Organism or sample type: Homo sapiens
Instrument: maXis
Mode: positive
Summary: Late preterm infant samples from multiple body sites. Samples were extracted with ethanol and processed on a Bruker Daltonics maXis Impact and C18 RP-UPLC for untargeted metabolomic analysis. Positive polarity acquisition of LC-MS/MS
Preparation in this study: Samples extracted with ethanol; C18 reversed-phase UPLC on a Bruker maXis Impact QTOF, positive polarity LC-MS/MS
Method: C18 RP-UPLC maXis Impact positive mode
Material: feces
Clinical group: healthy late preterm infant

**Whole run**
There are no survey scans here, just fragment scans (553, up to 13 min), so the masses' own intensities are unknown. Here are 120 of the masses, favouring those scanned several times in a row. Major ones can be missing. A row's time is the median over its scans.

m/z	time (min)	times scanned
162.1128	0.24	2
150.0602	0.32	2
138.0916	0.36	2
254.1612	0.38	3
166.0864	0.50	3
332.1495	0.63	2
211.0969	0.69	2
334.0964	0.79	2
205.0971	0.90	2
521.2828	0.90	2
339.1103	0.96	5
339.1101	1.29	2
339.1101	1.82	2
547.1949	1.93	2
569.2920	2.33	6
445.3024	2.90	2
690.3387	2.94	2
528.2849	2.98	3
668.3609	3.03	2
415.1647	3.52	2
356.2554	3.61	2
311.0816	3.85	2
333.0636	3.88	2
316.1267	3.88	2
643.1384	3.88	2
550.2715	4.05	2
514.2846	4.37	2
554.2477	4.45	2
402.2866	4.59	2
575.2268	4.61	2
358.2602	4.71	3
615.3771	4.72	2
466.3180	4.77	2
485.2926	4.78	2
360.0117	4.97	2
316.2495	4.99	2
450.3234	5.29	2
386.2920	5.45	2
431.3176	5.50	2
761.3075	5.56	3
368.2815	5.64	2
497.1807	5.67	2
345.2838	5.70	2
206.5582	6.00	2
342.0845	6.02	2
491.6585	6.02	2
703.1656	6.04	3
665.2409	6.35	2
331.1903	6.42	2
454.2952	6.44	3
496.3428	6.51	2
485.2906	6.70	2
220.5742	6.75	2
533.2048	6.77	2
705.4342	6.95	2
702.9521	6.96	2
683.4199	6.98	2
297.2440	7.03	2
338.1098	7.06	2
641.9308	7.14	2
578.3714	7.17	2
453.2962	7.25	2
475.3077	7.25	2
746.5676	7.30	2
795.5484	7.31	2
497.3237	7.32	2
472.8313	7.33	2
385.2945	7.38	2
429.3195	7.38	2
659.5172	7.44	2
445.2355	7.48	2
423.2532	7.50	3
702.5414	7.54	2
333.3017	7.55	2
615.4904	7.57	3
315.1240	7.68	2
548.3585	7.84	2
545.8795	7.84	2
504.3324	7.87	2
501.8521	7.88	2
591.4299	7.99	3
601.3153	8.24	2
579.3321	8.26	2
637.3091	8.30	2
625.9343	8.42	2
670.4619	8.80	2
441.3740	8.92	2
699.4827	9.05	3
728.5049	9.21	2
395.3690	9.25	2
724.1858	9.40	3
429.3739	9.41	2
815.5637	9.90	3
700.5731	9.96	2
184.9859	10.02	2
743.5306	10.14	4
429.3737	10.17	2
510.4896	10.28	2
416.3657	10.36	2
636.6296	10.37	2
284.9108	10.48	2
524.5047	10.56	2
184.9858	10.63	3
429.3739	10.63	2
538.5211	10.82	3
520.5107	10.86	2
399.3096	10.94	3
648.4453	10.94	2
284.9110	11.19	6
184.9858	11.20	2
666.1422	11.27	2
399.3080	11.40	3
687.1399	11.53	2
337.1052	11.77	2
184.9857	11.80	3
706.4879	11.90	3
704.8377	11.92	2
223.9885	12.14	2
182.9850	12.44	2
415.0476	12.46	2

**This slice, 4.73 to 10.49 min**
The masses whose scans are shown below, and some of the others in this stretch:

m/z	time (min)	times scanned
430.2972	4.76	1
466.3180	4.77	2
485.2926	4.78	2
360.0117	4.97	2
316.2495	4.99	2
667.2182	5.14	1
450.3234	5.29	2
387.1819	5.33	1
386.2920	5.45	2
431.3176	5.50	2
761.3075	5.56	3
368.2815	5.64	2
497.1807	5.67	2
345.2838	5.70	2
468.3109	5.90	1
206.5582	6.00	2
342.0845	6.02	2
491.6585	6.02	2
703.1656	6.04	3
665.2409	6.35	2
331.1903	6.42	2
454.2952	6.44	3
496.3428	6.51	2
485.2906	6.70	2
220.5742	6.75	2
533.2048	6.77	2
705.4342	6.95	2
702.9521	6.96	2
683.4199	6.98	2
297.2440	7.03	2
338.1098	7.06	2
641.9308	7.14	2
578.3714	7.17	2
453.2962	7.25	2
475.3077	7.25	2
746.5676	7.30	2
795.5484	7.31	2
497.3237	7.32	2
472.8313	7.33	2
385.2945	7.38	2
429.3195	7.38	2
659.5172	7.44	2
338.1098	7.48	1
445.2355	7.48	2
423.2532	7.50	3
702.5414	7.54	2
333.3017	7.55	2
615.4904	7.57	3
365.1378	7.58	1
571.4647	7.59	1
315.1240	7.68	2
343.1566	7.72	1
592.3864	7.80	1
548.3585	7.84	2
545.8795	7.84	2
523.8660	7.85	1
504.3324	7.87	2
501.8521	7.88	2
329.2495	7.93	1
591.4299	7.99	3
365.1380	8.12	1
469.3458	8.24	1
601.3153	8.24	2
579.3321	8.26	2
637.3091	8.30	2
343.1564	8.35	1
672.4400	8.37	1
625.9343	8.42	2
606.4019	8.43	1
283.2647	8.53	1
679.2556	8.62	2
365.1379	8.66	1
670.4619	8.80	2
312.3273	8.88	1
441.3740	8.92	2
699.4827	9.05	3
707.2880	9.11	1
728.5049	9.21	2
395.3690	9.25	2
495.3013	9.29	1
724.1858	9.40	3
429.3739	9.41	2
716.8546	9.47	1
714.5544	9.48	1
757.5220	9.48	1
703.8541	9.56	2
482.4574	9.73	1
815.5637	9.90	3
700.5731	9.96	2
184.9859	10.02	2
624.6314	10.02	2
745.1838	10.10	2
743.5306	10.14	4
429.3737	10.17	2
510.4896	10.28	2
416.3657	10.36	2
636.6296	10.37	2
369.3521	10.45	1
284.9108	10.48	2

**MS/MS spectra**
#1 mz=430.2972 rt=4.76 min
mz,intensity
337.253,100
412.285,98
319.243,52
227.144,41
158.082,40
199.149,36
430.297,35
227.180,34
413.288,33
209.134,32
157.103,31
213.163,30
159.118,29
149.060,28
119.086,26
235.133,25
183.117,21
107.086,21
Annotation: Ion formula C26H40NO4+; adduct and structure open. (p = 1.00)

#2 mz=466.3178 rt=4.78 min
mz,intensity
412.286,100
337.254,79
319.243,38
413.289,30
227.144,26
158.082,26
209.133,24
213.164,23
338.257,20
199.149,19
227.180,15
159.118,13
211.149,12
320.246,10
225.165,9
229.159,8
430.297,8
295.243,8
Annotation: Level 2: glycocholic acid | C26H43NO6 | [M+H]+ | CC(CCC(=O)NCC(=O)O)C1CCC2C3C(O)CC4CC(O)CCC4(C)C3CC(O)C12C No standard was run, so an isomer is possible.

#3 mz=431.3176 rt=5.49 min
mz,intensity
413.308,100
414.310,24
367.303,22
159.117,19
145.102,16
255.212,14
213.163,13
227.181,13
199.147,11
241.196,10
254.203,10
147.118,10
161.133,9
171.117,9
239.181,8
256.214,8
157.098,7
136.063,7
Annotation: Ion formula C27H43O4+; adduct and structure open. (p = 1.00)

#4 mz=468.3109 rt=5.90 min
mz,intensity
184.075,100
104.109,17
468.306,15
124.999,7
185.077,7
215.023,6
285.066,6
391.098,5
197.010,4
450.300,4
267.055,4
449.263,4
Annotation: Ion formula C22H47NO7P+; adduct and structure open. (p = 1.00)

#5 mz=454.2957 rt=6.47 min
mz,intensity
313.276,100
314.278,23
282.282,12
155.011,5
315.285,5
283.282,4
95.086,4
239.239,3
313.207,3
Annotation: lysophosphatidylethanolamine; LPE 16:0; C21H44NO7P; [M+H]+. Branching and the place of the chain on the backbone are not determined.

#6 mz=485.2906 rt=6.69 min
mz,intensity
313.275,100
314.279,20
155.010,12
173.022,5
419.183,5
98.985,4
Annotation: Lipid LPG 16:0 (C22H45O9P, [M+H]+), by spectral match. Branching and the place of the chain on the backbone are not determined.

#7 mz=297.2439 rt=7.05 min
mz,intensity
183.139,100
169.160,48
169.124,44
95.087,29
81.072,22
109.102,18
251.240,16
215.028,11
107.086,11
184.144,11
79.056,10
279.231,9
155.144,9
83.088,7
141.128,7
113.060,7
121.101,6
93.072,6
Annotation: Ion formula C18H33O3+; adduct and structure open. (p = 0.99)

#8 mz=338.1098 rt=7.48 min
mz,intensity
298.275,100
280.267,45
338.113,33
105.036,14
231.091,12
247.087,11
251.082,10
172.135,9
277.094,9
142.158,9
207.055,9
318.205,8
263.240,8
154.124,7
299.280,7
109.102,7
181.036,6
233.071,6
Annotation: Low-mass fragments fit 109.102 C8H13+.

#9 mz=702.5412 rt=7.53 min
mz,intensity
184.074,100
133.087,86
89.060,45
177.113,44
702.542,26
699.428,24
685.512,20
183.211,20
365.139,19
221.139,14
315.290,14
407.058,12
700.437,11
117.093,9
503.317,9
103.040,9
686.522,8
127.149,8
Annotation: Level 4: C39H77NO7P+.

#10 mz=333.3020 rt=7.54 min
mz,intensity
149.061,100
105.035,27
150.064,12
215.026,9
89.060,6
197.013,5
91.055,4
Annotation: Ion formula probably C19H41O4+. A better scan would help confirm this.

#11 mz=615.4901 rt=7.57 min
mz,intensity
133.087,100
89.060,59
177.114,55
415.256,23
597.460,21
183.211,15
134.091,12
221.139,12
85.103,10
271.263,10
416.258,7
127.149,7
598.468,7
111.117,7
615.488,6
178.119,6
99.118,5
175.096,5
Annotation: Low-mass fragments fit 127.149 C9H19+, 111.117 C8H15+, 99.118 C7H15+, 89.060 C4H9O2+.

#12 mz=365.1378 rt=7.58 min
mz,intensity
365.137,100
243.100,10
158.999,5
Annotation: Ion formula probably C20H22NaO5+. A better scan would help confirm this. (p = 0.70)

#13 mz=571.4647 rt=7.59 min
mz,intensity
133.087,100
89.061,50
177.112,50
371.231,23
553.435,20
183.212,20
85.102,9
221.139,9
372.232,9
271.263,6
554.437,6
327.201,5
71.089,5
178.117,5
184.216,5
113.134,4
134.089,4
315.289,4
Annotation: Low-mass fragments fit 89.061 C4H9O2+, 85.102 C6H13+.

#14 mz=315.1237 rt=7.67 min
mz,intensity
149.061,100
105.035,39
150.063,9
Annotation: [M+H]+ of C18H18O5; probably Diethylene glycol dibenzoate, O=C(OCCOCCOC(=O)c1ccccc1)c1ccccc1 or a near isomer. (p = 0.89).
Candidates for C18H18O5 [M+H]+, with the chance of each:
- Diethylene glycol dibenzoate, O=C(OCCOCCOC(=O)c1ccccc1)c1ccccc1, p=42%
- not listed, p=58%

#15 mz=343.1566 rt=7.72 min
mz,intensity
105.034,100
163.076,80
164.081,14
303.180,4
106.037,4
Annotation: [M+H]+ of C20H22O5; best candidate, uncertain: Di(propylene glycol) dibenzoate, CC(COCC(C)OC(=O)c1ccccc1)OC(=O)c1ccccc1. (p = 0.61). Class: Benzene and substituted derivatives.
Candidates for C20H22O5 [M+H]+, with the chance of each:
- Di(propylene glycol) dibenzoate, CC(COCC(C)OC(=O)c1ccccc1)OC(=O)c1ccccc1, p=61%
- 2-(2-benzoyloxypropoxy)propyl benzoate, CC(COC(=O)c1ccccc1)OCC(C)OC(=O)c1ccccc1, p=11%
- 3-(3-benzoyloxypropoxy)propyl benzoate, O=C(OCCCOCCCOC(=O)c1ccccc1)c1ccccc1, p=10%
- 2-(1-benzoyloxypropan-2-yloxy)propyl benzoate, CC(COC(=O)c1ccccc1)OC(C)COC(=O)c1ccccc1, p=9%
- not listed, p=9%

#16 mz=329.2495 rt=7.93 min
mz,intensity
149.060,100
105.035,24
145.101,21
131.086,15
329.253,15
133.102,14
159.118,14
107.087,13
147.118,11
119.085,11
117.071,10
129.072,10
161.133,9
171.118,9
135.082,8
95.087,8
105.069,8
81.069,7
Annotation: Likely formula C22H32O2 ([M+H]+, ion C22H33O2+). A better scan would help confirm this. (p = 0.82)

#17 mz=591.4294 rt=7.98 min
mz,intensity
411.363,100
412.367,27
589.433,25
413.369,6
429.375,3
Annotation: Likely formula C35H58O7 ([M+H]+, ion C35H59O7+). (p = 0.95).
Candidates for C35H58O7 [M+H]+, with the chance of each:
- CCC(CCC(C)C1CCC2C3C(=O)C=C4CC(OC5OC(CO)C(O)C(O)C5O)CCC4(C)C3CCC12C)C(C)C, p=47%
- not listed, p=53%

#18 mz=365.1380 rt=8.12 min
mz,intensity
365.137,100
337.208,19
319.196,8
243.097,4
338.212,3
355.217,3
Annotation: Ion formula probably C20H22NaO5+. A better scan would help confirm this.

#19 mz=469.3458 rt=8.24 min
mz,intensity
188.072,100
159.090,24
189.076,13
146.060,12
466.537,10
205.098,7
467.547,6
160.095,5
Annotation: C29H44N2O3, seen as [M+H]+: FA 18:1 amide of tryptophan. The chain is known only by its carbons and double bonds.

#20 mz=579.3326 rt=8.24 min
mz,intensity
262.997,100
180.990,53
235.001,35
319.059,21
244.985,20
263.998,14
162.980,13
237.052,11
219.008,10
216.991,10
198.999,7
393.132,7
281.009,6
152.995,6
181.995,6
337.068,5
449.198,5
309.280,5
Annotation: Ion formula probably C28H52O10P+. (p = 0.67)

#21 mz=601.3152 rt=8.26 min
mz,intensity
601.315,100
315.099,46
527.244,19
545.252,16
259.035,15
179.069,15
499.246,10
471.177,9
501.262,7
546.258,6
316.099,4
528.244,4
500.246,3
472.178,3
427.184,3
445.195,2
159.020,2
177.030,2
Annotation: Likely formula C28H51O10P ([M+Na]+, ion C28H51NaO10P+). (p = 0.84)

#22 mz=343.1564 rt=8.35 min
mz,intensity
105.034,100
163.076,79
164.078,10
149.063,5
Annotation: [M+H]+ of C20H22O5; best candidate, uncertain: Di(propylene glycol) dibenzoate, CC(COCC(C)OC(=O)c1ccccc1)OC(=O)c1ccccc1. (p = 0.60).
Candidates for C20H22O5 [M+H]+, with the chance of each:
- Di(propylene glycol) dibenzoate, CC(COCC(C)OC(=O)c1ccccc1)OC(=O)c1ccccc1, p=60%
- 2-(2-benzoyloxypropoxy)propyl benzoate, CC(COC(=O)c1ccccc1)OCC(C)OC(=O)c1ccccc1, p=11%
- 3-(3-benzoyloxypropoxy)propyl benzoate, O=C(OCCCOCCCOC(=O)c1ccccc1)c1ccccc1, p=10%
- 2-(1-benzoyloxypropan-2-yloxy)propyl benzoate, CC(COC(=O)c1ccccc1)OC(C)COC(=O)c1ccccc1, p=9%
- not listed, p=10%

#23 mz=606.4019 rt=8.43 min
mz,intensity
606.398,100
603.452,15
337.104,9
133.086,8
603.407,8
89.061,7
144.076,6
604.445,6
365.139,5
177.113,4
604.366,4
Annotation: Low-mass fragments fit 144.076 C5H10N3O2+, 89.061 C4H9O2+.

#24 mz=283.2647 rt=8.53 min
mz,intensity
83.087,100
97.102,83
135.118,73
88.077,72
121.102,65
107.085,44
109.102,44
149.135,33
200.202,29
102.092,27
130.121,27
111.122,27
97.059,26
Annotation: Ion formula C18H35O2+; adduct and structure open. (p = 1.00)

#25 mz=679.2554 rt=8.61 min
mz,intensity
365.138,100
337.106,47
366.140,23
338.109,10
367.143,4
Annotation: Candidate ion formulas, none certain: C40H39O10+, score 0.21.

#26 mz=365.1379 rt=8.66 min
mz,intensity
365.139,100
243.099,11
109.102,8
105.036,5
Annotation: Ion formula probably C20H22NaO5+. (p = 0.84)

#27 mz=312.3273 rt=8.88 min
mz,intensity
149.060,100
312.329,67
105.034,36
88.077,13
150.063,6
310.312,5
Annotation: Ion formula C20H42NO+; adduct and structure open. A better scan would help confirm this. Some main peaks are unassigned, so the spectrum may be mixed.

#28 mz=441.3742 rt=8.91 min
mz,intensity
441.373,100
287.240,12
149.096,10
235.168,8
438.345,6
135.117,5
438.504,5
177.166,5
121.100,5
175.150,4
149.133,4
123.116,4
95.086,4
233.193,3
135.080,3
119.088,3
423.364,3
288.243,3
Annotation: Likely formula C30H48O2 ([M+H]+, ion C30H49O2+). A better scan would help confirm this. (p = 0.71).
Candidates for C30H48O2 [M+H]+, with the chance of each:
- 11-oxo-alpha-amyrin, CC1CCC2(C)CCC3(C)C(=CC(=O)C4C5(C)CCC(O)C(C)(C)C5CCC43C)C2C1C, p=12%
- 11-oxo-beta-amyrin, CC1(C)CCC2(C)CCC3(C)C(=CC(=O)C4C5(C)CCC(O)C(C)(C)C5CCC43C)C2C1, p=10%
- not listed, p=78%

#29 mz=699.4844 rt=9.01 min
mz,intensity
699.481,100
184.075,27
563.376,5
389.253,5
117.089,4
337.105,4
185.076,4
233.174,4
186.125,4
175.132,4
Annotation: Ion formula probably C38H69NO8P+. The selected precursor is its M+1 isotope peak. (p = 0.52)

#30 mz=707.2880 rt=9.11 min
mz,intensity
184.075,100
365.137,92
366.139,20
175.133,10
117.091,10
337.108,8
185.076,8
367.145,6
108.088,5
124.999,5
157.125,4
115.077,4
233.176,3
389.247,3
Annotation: Unassigned.

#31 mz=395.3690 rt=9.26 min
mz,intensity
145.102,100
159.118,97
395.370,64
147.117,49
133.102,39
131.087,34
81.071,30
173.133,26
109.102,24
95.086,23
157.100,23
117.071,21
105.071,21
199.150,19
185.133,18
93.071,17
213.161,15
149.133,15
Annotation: Ion formula probably C29H47+. (p = 0.88). Class: Steroids and steroid derivatives.
Candidates, with the chance of each:
- Ikshusterol, CCC(CCC(C)C1CCC2C3C(O)C=C4CC(O)CCC4(C)C3CCC12C)C(C)C as [M+H-2H2O]+, p=19%
- Stigmast-4-ene-3,6-diol, CCC(CCC(C)C1CCC2C3CC(O)C4=CC(O)CCC4(C)C3CCC12C)C(C)C as [M+H-2H2O]+, p=4%
- CCC(CCC(C)C1CCC2C3C=CC4=CC=CCC4(C)C3CCC12C)C(C)C as [M+H]+, p=4%
- not listed, p=73%

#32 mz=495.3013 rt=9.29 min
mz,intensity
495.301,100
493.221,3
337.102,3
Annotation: Ion formula C29H45NaO3P+; adduct and structure open. This ion alone may not settle the call.

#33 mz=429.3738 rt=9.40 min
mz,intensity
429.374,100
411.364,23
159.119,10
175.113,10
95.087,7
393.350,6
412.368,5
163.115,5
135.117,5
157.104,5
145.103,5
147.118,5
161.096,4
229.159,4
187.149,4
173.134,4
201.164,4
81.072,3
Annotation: [M+H]+ of C29H48O2; a weak lead is CCC(CCC(C)C1CCC2C3C(=O)C=C4CC(O)CCC4(C)C3CCC12C)C(C)C or something close to it. (p = 0.50).
Candidates for C29H48O2 [M+H]+, with the chance of each:
- CCC(CCC(C)C1CCC2C3C(=O)C=C4CC(O)CCC4(C)C3CCC12C)C(C)C, p=24%
- 6alpha-hydroxystigmast-4-en-3-one, CCC(CCC(C)C1CCC2C3CC(O)C4=CC(=O)CCC4(C)C3CCC12C)C(C)C, p=10%
- CCC(CCC(C)C1CCC2C3C(C=O)=C4CC(O)CCC4(C)C3CCC12C)C(C)C, p=5%
- not listed, p=61%

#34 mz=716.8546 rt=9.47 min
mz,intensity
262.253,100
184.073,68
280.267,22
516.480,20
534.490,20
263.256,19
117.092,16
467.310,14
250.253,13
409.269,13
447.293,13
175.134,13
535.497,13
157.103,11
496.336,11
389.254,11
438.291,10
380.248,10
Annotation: Low-mass fragments fit 117.092 C6H13O2+.

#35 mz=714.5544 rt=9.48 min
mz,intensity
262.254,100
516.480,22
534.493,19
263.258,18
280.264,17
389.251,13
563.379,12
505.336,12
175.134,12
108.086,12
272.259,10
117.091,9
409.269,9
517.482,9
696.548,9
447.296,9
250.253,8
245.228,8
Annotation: A weak lead: HexCer 34:2;O3, C40H75NO9, [M+H]+. (p = 0.89)

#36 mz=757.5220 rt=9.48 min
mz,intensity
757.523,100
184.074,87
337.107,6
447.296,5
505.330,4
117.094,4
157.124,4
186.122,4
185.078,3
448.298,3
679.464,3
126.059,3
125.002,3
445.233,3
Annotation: Ion formula probably C42H75N2NaO6P+. This ion alone may not settle the call. (p = 0.70)

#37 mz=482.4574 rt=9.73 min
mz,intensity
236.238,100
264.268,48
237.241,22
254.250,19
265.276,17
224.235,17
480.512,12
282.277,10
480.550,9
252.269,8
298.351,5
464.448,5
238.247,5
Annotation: Likely formula C30H59NO3 ([M+H]+, ion C30H60NO3+). (p = 0.96)

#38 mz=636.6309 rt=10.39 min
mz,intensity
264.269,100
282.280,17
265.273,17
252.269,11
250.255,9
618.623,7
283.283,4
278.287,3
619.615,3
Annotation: Lipid: Cer 18:1;O2/23:0 (C41H81NO3, [M+H]+).

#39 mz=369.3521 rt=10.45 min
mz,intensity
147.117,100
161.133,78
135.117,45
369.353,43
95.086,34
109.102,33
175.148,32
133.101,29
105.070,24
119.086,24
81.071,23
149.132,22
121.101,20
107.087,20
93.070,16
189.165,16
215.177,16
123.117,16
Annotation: Ion formula C27H45+; adduct and structure open. (p = 1.00)

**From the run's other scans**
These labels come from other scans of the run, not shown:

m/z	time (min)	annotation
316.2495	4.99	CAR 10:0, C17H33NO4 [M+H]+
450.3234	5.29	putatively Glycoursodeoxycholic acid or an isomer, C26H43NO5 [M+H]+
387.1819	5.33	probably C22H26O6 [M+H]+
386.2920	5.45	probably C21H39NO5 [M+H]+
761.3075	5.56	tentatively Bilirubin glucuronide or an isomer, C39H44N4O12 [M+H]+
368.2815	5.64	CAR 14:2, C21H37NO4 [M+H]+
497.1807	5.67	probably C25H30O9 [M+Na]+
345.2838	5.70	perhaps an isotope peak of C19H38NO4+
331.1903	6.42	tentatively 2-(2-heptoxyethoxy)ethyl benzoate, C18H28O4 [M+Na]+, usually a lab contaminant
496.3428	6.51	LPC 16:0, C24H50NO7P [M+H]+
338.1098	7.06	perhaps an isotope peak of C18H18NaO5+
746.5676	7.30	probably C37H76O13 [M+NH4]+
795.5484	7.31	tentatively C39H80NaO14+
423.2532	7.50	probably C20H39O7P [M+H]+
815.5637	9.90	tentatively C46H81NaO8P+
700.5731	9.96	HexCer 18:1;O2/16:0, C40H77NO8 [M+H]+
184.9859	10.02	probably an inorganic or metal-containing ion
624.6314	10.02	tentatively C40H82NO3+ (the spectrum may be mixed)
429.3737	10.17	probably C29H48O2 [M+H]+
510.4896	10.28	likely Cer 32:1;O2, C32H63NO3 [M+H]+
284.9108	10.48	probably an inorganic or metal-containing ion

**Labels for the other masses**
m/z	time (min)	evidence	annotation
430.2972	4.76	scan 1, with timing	probably [M+H-2H2O]+ of the molecule that gives 466.3180 (putatively glycocholic acid)
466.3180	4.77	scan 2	putatively glycocholic acid, C26H43NO6 [M+H]+
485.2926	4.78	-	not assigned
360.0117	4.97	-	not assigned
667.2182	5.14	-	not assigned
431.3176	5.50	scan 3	C27H43O4+
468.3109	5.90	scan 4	C22H47NO7P+
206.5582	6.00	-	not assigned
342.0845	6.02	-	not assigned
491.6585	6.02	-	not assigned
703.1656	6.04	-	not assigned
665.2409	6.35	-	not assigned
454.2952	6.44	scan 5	LPE 16:0, C21H44NO7P [M+H]+
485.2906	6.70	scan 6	putatively LPG 16:0, C22H45O9P [M+H]+
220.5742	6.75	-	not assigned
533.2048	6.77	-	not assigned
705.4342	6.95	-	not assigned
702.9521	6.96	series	probably an ethoxylated polymer, one of a series with steps of C2H4O
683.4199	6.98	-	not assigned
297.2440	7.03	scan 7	C18H33O3+
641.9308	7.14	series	probably an ethoxylated polymer, one of a series with steps of C2H4O
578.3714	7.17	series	probably an ethoxylated polymer, one of a series with steps of C2H4O
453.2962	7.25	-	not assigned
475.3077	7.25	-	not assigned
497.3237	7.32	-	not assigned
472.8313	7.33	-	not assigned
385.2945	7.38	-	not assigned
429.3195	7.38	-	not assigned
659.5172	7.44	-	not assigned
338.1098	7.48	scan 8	not assigned
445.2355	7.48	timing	probably [M+Na]+ of the molecule that gives 423.2532 (C20H39O7P)
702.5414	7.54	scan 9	C39H77NO7P+
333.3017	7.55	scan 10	tentatively C19H41O4+
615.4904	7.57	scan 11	not assigned
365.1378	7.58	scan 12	tentatively C20H22NaO5+
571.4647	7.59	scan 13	not assigned
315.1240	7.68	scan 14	likely Diethylene glycol dibenzoate or an isomer, C18H18O5 [M+H]+, usually a lab contaminant
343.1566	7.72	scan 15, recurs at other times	tentatively Di(propylene glycol) dibenzoate, C20H22O5 [M+H]+, usually a lab contaminant (perhaps background, or a peak's tail)
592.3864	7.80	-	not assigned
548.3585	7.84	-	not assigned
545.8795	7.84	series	probably an ethoxylated polymer, one of a series with steps of C2H4O
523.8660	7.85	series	probably an ethoxylated polymer, one of a series with steps of C2H4O
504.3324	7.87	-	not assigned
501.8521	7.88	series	probably an ethoxylated polymer, one of a series with steps of C2H4O
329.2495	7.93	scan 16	probably C22H32O2 [M+H]+
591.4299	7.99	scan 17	probably C35H58O7 [M+H]+
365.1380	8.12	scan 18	tentatively C20H22NaO5+
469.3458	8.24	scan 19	putatively FA 18:1 amide of tryptophan, C29H44N2O3 [M+H]+
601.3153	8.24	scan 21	probably C28H51O10P [M+Na]+
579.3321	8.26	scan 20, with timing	probably [M+H]+ of the molecule that gives 601.3153 (C28H51O10P)
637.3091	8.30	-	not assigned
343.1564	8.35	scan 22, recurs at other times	tentatively Di(propylene glycol) dibenzoate, C20H22O5 [M+H]+, usually a lab contaminant (perhaps background, or a peak's tail)
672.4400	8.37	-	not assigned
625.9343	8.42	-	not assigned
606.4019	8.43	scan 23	not assigned
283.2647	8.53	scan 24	C18H35O2+
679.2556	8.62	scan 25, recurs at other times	not assigned (perhaps background, or a peak's tail)
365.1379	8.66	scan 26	tentatively C20H22NaO5+
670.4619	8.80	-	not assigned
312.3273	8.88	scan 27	probably C20H42NO+ (the spectrum may be mixed)
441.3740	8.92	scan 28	probably C30H48O2 [M+H]+
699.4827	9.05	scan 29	perhaps an isotope peak of C38H69NO8P+
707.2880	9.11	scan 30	not assigned
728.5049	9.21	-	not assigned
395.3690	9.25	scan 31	tentatively C29H47+
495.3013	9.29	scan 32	probably C29H45NaO3P+
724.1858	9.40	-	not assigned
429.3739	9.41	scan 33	tentatively CCC(CCC(C)C1CCC2C3C(=O)C=C4CC(O)CCC4(C)C3CCC12C)C(C)C or an isomer, C29H48O2 [M+H]+
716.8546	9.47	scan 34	not assigned
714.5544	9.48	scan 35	tentatively HexCer 34:2;O3, C40H75NO9 [M+H]+
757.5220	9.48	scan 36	tentatively C42H75N2NaO6P+
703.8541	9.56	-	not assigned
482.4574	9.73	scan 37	probably C30H59NO3 [M+H]+
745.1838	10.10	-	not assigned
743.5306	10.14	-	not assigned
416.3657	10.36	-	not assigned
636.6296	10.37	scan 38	Cer 18:1;O2/23:0, C41H81NO3 [M+H]+
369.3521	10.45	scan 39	C27H45+

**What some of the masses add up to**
- At 4.77 min, 2 masses probably come from one molecule, putatively glycocholic acid (C26H43NO6): 466.3180 [M+H]+ and 430.2972 [M+H-2H2O]+.
- At 7.50 min, 2 masses probably come from one molecule, C20H39O7P: 423.2532 [M+H]+ and 445.2355 [M+Na]+.
- At 8.24 min, 2 masses probably come from one molecule, C28H51O10P: 601.3153 [M+Na]+ and 579.3321 [M+H]+.